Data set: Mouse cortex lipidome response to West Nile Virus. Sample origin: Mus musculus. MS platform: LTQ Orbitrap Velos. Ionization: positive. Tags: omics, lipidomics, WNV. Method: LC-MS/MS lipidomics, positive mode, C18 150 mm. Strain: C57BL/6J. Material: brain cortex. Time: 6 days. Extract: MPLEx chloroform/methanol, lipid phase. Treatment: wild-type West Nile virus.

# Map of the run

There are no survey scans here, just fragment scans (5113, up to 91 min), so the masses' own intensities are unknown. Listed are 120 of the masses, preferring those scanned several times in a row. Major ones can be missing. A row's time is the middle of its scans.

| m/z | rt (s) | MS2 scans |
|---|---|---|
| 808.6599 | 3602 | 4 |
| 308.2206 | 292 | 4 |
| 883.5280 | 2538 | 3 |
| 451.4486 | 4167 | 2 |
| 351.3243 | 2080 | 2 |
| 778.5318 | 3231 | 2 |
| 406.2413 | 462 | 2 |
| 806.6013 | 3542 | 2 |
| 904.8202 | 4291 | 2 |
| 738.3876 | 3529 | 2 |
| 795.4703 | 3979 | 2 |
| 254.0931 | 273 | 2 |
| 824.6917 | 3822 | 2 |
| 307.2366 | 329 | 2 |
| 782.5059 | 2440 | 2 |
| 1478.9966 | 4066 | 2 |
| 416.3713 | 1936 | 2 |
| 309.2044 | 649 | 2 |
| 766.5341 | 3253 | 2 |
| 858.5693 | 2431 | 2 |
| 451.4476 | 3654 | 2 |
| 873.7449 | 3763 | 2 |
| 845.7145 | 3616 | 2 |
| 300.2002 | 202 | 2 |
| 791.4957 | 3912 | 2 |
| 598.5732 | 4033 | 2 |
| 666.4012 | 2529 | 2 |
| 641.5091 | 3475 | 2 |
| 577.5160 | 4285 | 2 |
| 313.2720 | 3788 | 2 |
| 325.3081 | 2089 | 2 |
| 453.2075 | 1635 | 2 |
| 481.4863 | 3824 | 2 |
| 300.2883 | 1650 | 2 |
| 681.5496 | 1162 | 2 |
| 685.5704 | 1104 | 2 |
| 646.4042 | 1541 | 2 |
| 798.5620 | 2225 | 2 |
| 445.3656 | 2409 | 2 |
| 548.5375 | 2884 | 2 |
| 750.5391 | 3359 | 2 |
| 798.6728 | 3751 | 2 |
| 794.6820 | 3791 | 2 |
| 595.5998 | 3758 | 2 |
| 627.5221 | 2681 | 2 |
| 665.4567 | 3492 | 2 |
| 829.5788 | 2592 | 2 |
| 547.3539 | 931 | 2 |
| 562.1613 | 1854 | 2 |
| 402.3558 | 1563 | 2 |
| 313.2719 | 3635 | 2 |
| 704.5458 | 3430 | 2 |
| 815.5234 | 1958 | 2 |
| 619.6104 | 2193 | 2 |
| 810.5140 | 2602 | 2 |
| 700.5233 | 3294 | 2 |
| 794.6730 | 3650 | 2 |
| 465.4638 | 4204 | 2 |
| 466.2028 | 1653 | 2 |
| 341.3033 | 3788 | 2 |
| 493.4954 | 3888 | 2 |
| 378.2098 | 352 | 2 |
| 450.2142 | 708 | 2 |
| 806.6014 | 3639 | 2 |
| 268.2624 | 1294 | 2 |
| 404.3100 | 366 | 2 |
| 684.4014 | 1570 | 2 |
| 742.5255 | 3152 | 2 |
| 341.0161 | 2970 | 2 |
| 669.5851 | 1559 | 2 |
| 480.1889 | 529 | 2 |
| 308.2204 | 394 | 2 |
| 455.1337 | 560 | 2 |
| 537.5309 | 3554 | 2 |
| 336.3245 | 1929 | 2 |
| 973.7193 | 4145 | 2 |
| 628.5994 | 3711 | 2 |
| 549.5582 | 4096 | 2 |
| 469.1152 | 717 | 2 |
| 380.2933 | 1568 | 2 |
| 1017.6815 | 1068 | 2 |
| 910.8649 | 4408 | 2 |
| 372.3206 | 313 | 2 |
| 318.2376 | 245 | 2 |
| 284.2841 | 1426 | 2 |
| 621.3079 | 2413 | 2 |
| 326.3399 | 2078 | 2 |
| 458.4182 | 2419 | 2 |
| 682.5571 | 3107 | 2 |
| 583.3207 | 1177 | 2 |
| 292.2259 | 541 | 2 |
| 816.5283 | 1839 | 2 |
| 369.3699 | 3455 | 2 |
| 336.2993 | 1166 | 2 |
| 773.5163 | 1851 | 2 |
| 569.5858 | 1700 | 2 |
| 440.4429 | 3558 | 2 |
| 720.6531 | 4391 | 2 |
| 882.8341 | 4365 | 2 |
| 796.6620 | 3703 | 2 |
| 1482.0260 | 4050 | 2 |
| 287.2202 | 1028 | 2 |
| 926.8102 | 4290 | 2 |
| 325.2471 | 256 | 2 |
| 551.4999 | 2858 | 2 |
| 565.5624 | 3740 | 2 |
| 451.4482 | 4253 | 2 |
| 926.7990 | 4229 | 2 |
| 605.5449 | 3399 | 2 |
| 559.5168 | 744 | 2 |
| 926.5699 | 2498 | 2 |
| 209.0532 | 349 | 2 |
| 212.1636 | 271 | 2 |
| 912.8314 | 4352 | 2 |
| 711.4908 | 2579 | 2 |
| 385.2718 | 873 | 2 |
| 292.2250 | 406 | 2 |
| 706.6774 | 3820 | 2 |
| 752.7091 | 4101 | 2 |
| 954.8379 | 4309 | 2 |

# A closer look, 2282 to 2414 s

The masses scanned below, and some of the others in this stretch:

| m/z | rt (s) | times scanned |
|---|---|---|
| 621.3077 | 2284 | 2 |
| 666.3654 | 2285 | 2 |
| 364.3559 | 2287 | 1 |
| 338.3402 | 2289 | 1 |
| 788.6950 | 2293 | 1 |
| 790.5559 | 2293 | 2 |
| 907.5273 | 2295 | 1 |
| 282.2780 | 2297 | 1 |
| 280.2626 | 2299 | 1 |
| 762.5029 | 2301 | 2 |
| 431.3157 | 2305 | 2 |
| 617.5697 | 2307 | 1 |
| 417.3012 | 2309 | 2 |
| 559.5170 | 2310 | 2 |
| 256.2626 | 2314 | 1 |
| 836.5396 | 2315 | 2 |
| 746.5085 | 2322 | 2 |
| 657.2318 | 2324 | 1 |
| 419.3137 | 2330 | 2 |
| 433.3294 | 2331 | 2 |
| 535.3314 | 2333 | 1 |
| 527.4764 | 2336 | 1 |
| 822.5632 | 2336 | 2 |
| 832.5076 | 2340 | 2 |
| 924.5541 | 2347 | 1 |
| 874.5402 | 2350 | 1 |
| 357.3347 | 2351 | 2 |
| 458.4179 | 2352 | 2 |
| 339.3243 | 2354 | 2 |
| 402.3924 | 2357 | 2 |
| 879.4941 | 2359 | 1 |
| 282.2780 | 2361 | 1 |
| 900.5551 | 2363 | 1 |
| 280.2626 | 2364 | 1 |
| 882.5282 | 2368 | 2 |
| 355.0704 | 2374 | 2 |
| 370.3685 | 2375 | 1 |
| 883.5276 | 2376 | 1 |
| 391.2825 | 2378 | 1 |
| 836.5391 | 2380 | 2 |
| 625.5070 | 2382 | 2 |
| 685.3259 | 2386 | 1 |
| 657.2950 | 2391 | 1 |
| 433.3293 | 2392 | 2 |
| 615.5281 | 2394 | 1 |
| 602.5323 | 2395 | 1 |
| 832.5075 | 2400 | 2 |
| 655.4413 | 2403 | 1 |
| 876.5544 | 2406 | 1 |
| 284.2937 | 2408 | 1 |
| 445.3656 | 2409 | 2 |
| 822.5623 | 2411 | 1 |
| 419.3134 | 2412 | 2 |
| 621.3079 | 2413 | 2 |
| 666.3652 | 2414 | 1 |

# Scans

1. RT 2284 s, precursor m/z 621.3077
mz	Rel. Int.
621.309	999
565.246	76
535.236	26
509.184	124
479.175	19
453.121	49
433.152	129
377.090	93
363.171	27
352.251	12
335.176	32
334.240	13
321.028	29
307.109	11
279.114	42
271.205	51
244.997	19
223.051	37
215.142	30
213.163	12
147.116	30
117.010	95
Tentatively CC(C)(C)c1ccc(OP2OCC3(CO2)COP(=O)(Oc2ccc(C(C)(C)C)cc2C(C)(C)C)OC3)c(C(C)(C)C)c1 (C33H50O7P2, [M+H]+). Estimated probability 0.54.
Annotated peaks:
- 147.116 C11H15+
- 213.163 C16H21+
- 215.142 C15H19O+
- 223.051 C11H12O3P+
- 244.997 C5H11O7P2+
- 271.205 C19H27O+
- 279.114 C15H20O3P+
- 307.109 C16H20O4P+
- 321.028 C11H15O7P2+
- 335.176 C19H28O3P+
- 363.171 C20H28O4P+
- 377.090 C15H23O7P2+
- 433.152 C19H31O7P2+
- 453.121 C21H27O7P2+
- 479.175 C24H33O6P2+
- 509.184 C25H35O7P2+
- 535.236 C28H41O6P2+ (C5H10O lost)
- 565.246 C29H43O7P2+ (C4H8 lost)
- 621.309 C33H51O7P2+ precursor
Possible structures for C33H50O7P2 [M+H]+ (probability):
- CC(C)(C)c1ccc(OP2OCC3(CO2)COP(=O)(Oc2ccc(C(C)(C)C)cc2C(C)(C)C)OC3)c(C(C)(C)C)c1 (0.54)
- other (0.46)

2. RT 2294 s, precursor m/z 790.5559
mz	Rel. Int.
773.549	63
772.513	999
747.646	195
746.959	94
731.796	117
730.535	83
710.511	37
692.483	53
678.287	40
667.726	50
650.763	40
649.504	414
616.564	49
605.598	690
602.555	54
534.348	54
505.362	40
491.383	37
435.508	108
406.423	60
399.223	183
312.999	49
Best ion formula, uncertain: C42H81NO10P+.

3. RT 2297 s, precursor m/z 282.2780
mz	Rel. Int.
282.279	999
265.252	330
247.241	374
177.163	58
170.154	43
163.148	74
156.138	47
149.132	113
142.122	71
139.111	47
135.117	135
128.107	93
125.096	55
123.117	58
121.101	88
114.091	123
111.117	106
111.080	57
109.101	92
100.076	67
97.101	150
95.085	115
Tentatively the lipid FA 18:1 amide (C18H35NO, [M+H]+). Estimated probability 0.53.
Annotated peaks:
- 95.085 C7H11+
- 97.101 C7H13+
- 100.076 C5H10NO+
- 109.101 C8H13+
- 111.080 C7H11O+
- 111.117 C8H15+
- 114.091 C6H12NO+
- 121.101 C9H13+
- 123.117 C9H15+
- 125.096 C8H13O+
- 128.107 C7H14NO+
- 135.117 C10H15+
- 139.111 C9H15O+
- 142.122 C8H16NO+
- 149.132 C11H17+
- 156.138 C9H18NO+
- 170.154 C10H20NO+
- 247.241 C18H31+ (H2O + NH3 lost)
- 265.252 C18H33O+ (NH3 lost)
- 282.279 C18H36NO+ precursor

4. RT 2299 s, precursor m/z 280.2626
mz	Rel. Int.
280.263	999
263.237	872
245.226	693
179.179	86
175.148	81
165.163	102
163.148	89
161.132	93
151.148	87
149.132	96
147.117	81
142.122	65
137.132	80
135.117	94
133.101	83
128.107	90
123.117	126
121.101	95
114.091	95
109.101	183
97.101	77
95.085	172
Likely the lipid FA 18:2 amide (C18H33NO, [M+H]+). Estimated probability 0.72.
Annotated peaks:
- 95.085 C7H11+
- 97.101 C7H13+
- 109.101 C8H13+
- 114.091 C6H12NO+
- 121.101 C9H13+
- 123.117 C9H15+
- 128.107 C7H14NO+
- 133.101 C10H13+
- 135.117 C10H15+
- 137.132 C10H17+
- 142.122 C8H16NO+
- 147.117 C11H15+
- 149.132 C11H17+
- 151.148 C11H19+
- 163.148 C12H19+
- 165.163 C12H21+
- 179.179 C13H23+
- 245.226 C18H29+ (H2O + NH3 lost)
- 263.237 C18H31O+ (NH3 lost)
- 280.263 C18H34NO+ precursor

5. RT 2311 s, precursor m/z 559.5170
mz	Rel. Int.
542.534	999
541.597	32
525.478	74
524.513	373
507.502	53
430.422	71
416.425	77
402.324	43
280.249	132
Reads as inorganic or metal-containing ion. Estimated probability 0.80.

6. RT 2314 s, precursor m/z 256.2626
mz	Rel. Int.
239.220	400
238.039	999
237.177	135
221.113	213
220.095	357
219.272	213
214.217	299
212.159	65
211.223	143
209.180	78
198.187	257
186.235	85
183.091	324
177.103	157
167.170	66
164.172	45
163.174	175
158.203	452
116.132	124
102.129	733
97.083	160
Best ion formula, uncertain: C16H34NO+. May be an in-source fragment.

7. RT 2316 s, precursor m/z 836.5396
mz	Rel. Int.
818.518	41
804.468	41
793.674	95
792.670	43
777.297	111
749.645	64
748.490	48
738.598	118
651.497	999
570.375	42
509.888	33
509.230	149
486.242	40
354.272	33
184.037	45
Composition C46H79NO10P+; not identified further. Estimated probability 0.97. Likely class: Glycerophospholipids. A better scan would help confirm this.
Annotated peaks:
- 184.037 C4H11NO5P+
- 509.230 C26H38O8P+
- 570.375 C27H57NO9P+
- 748.490 C42H71NO8P+ (C4H8O2 lost)

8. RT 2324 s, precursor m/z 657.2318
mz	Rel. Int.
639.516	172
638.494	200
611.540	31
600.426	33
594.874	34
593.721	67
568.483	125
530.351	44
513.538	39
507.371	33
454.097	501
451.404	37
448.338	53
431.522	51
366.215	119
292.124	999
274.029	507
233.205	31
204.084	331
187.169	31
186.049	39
Best ion formula, uncertain: C25H41N2O18+. Estimated probability 0.56.
Annotated peaks:
- 292.124 C23H16+•
- 366.215 C19H30N2O5+•

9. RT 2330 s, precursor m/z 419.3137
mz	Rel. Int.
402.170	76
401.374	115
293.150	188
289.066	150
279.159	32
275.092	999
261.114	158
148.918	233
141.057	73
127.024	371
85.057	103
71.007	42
Composition C26H43O4+; not identified further. A better scan would help confirm this. Much of the strong signal is not assigned to this ion.

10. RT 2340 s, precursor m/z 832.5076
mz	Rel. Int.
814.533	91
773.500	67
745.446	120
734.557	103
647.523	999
Ion C46H75NO10P+, likely [M+H]+ of C46H74NO10P; structure open. A better scan would help confirm this. Estimated probability 0.87.
Annotated peaks:
- 647.523 C40H71O6+

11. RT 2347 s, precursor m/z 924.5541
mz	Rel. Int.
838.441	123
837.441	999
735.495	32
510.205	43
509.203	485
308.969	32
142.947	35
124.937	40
Best ion formula, uncertain: C49H83NO13P+. Another ion of the same compound would help confirm this.

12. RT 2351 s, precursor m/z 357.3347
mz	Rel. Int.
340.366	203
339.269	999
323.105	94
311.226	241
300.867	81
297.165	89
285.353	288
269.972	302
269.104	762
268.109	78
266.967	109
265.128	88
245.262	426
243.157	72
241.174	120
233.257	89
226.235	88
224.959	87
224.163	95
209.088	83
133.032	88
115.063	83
Best ion formula, uncertain: C22H45O3+. Another ion of the same compound would help confirm this. Much of the strong signal is not assigned to this ion.

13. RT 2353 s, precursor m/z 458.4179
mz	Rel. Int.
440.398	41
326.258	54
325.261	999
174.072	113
Composition C27H56NO4+; not identified further. A better scan would help confirm this. Much of the strong signal is not assigned to this ion.

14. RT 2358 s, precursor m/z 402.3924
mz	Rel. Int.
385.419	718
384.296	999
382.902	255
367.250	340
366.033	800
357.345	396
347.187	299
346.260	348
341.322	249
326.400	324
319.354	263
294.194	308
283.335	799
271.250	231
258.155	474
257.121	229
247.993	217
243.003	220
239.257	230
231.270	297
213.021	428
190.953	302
Best ion formula, uncertain: C24H52NO3+.

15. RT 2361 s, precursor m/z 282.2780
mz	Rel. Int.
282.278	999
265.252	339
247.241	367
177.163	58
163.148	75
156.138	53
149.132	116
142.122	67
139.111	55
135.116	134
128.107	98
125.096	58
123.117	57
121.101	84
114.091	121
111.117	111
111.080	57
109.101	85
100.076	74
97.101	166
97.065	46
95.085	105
Tentatively the lipid FA 18:1 amide (C18H35NO, [M+H]+). Estimated probability 0.50.
Annotated peaks:
- 95.085 C7H11+
- 97.065 C6H9O+
- 97.101 C7H13+
- 100.076 C5H10NO+
- 109.101 C8H13+
- 111.080 C7H11O+
- 111.117 C8H15+
- 114.091 C6H12NO+
- 121.101 C9H13+
- 123.117 C9H15+
- 125.096 C8H13O+
- 128.107 C7H14NO+
- 135.116 C10H15+
- 139.111 C9H15O+
- 142.122 C8H16NO+
- 149.132 C11H17+
- 156.138 C9H18NO+
- 247.241 C18H31+ (H2O + NH3 lost)
- 265.252 C18H33O+ (NH3 lost)
- 282.278 C18H36NO+ precursor

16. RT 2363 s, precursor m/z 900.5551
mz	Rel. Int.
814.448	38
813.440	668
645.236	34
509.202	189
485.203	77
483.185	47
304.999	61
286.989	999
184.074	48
Likely the lipid PI 38:6 (C47H79O13P, [M+NH4]+). Another ion of the same compound would help confirm this. Estimated probability 0.71.
Annotated peaks:
- 184.074 C5H15NO4P+

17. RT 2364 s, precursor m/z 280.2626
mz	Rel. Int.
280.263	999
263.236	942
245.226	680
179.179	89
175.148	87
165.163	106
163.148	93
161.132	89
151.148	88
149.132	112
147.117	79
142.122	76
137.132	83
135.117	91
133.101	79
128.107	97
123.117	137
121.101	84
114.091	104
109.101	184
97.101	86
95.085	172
Likely the lipid FA 18:2 amide (C18H33NO, [M+H]+). Estimated probability 0.73.
Annotated peaks:
- 95.085 C7H11+
- 97.101 C7H13+
- 109.101 C8H13+
- 114.091 C6H12NO+
- 121.101 C9H13+
- 123.117 C9H15+
- 128.107 C7H14NO+
- 133.101 C10H13+
- 135.117 C10H15+
- 137.132 C10H17+
- 142.122 C8H16NO+
- 147.117 C11H15+
- 149.132 C11H17+
- 151.148 C11H19+
- 163.148 C12H19+
- 165.163 C12H21+
- 179.179 C13H23+
- 245.226 C18H29+ (H2O + NH3 lost)
- 263.236 C18H31O+ (NH3 lost)
- 280.263 C18H34NO+ precursor

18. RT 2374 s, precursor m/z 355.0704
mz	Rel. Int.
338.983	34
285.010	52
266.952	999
Best ion formula, uncertain: C16H16N2NaO4S+. Much of the strong signal is not assigned to this ion.

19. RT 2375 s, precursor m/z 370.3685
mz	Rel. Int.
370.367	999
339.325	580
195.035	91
Best ion formula, uncertain: C23H48NO2+. Estimated probability 0.79.
Annotated peaks:
- 339.325 C22H43O2+ (CH5N lost)
- 370.367 C23H48NO2+ precursor

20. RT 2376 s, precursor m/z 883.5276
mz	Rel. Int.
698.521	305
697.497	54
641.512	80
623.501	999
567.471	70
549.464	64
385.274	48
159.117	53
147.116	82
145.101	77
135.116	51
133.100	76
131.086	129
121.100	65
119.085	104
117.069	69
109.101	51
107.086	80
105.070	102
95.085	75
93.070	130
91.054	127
Ion C47H80O13P+, likely [M+H]+ of C47H79O13P; structure open. Estimated probability 0.74.
Annotated peaks:
- 91.054 C7H7+
- 93.070 C7H9+
- 95.085 C7H11+
- 105.070 C8H9+
- 107.086 C8H11+
- 109.101 C8H13+
- 117.069 C9H9+
- 119.085 C9H11+
- 121.100 C9H13+
- 131.086 C10H11+
- 133.100 C10H13+
- 135.116 C10H15+
- 145.101 C11H13+
- 147.116 C11H15+
- 159.117 C12H15+
- 385.274 C25H37O3+
- 567.471 C31H68O6P+
- 698.521 C40H75O7P+•

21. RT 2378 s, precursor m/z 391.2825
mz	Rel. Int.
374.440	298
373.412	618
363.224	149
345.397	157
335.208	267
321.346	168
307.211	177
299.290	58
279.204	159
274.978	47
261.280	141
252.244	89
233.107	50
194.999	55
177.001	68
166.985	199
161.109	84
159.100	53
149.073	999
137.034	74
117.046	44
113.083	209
Best ion formula, uncertain: C24H39O4+. A better scan would help confirm this. Much of the strong signal is not assigned to this ion.

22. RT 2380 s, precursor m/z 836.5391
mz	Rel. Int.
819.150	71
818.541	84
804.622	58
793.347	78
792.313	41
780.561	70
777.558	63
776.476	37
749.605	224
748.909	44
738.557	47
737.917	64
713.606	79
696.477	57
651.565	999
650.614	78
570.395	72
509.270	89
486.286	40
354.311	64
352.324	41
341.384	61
Composition C46H79NO10P+; not identified further. A better scan would help confirm this.

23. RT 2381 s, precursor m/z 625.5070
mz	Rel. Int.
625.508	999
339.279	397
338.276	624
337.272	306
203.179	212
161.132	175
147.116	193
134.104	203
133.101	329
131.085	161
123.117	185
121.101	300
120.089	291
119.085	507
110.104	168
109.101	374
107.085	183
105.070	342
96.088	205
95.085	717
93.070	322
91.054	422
Low-mass fragments fit 161.132 C12H17+, 147.116 C11H15+, 133.101 C10H13+, 131.085 C10H11+, 123.117 C9H15+, 121.101 C9H13+, 119.085 C9H11+, 109.101 C8H13+, 107.085 C8H11+, 105.070 C8H9+, 95.085 C7H11+, 93.070 C7H9+, 91.054 C7H7+. Possible markers: 91.054 (benzyl or tropylium).

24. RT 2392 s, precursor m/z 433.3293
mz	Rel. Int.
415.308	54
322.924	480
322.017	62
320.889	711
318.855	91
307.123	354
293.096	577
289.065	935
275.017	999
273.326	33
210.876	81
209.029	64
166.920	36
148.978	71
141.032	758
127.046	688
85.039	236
Best ion formula, uncertain: C27H45O4+. Another ion of the same compound would help confirm this. Much of the strong signal is not assigned to this ion.

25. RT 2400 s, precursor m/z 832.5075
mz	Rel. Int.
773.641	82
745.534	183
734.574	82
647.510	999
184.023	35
Best ion formula, uncertain: C46H75NO10P+.

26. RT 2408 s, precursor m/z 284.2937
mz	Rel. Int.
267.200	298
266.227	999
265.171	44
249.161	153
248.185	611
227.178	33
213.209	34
Best ion formula, uncertain: C18H38NO+. A better scan would help confirm this. Much of the strong signal is not assigned to this ion.

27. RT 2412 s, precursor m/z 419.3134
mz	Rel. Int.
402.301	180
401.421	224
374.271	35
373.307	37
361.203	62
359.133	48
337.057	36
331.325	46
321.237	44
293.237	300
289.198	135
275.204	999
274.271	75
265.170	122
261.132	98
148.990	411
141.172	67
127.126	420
Best ion formula, uncertain: C26H43O4+. Much of the strong signal is not assigned to this ion.

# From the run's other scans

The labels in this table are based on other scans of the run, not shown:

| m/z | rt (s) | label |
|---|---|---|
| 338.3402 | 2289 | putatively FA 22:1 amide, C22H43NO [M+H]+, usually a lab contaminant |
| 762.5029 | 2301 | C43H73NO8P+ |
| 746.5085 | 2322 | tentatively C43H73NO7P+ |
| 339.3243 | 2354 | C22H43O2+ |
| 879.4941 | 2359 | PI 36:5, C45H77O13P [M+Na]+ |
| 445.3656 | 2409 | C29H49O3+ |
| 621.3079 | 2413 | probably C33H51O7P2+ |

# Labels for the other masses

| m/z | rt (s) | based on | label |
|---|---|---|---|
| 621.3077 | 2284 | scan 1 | tentatively CC(C)(C)c1ccc(OP2OCC3(CO2)COP(=O)(Oc2ccc(C(C)(C)C)cc2C(C)(C)C)OC3)c(C(C)(C)C)c1, C33H50O7P2 [M+H]+, usually a lab contaminant |
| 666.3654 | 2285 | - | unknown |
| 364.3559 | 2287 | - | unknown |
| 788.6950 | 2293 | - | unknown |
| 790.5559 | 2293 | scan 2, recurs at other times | tentatively C42H81NO10P+ (perhaps background, or a peak's tail) |
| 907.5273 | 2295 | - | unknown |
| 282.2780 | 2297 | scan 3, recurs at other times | tentatively FA 18:1 amide, C18H35NO [M+H]+, usually a lab contaminant (perhaps background, or a peak's tail) |
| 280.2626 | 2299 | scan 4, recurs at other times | likely FA 18:2 amide, C18H33NO [M+H]+ (perhaps background, or a peak's tail) |
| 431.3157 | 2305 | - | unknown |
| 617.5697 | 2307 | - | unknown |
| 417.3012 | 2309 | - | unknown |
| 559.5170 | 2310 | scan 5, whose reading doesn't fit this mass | unknown |
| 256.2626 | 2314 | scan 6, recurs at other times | tentatively C16H34NO+ (perhaps background, or a peak's tail) |
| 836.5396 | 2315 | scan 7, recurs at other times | probably C46H79NO10P+ (perhaps background, or a peak's tail) |
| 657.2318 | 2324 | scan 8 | tentatively C25H41N2O18+ |
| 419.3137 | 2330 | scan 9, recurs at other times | probably C26H43O4+ (the spectrum may be mixed) (perhaps background, or a peak's tail) |
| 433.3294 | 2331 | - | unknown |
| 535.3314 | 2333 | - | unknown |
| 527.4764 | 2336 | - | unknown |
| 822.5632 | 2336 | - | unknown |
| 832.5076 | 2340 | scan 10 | probably C46H74NO10P [M+H]+ |
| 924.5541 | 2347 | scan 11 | tentatively C49H83NO13P+ |
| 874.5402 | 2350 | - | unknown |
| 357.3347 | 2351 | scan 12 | tentatively C22H45O3+ (the spectrum may be mixed) |
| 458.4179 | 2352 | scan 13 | probably C27H56NO4+ (the spectrum may be mixed) |
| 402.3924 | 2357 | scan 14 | tentatively C24H52NO3+ |
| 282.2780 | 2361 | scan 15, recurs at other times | tentatively FA 18:1 amide, C18H35NO [M+H]+, usually a lab contaminant (perhaps background, or a peak's tail) |
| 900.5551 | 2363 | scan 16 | likely PI 38:6, C47H79O13P [M+NH4]+ |
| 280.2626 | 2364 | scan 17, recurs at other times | likely FA 18:2 amide, C18H33NO [M+H]+ (perhaps background, or a peak's tail) |
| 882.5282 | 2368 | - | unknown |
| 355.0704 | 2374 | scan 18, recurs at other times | tentatively C16H16N2NaO4S+ (the spectrum may be mixed) (perhaps background, or a peak's tail) |
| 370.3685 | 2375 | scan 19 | tentatively C23H48NO2+ |
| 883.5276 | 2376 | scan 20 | probably C47H79O13P [M+H]+ |
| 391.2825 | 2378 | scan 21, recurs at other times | tentatively C24H39O4+ (the spectrum may be mixed) (perhaps background, or a peak's tail) |
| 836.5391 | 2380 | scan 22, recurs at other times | probably C46H79NO10P+ (perhaps background, or a peak's tail) |
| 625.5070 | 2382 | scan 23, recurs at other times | unknown (perhaps background, or a peak's tail) |
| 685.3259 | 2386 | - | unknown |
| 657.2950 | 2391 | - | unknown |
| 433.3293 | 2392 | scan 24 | tentatively C27H45O4+ (the spectrum may be mixed) |
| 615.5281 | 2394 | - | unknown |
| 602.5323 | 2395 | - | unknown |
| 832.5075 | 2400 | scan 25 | tentatively C46H75NO10P+ |
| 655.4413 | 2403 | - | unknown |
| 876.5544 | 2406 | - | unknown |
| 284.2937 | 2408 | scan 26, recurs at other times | tentatively C18H38NO+ (the spectrum may be mixed) (perhaps background, or a peak's tail) |
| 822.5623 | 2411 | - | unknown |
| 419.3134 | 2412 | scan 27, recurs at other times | tentatively C26H43O4+ (the spectrum may be mixed) (perhaps background, or a peak's tail) |
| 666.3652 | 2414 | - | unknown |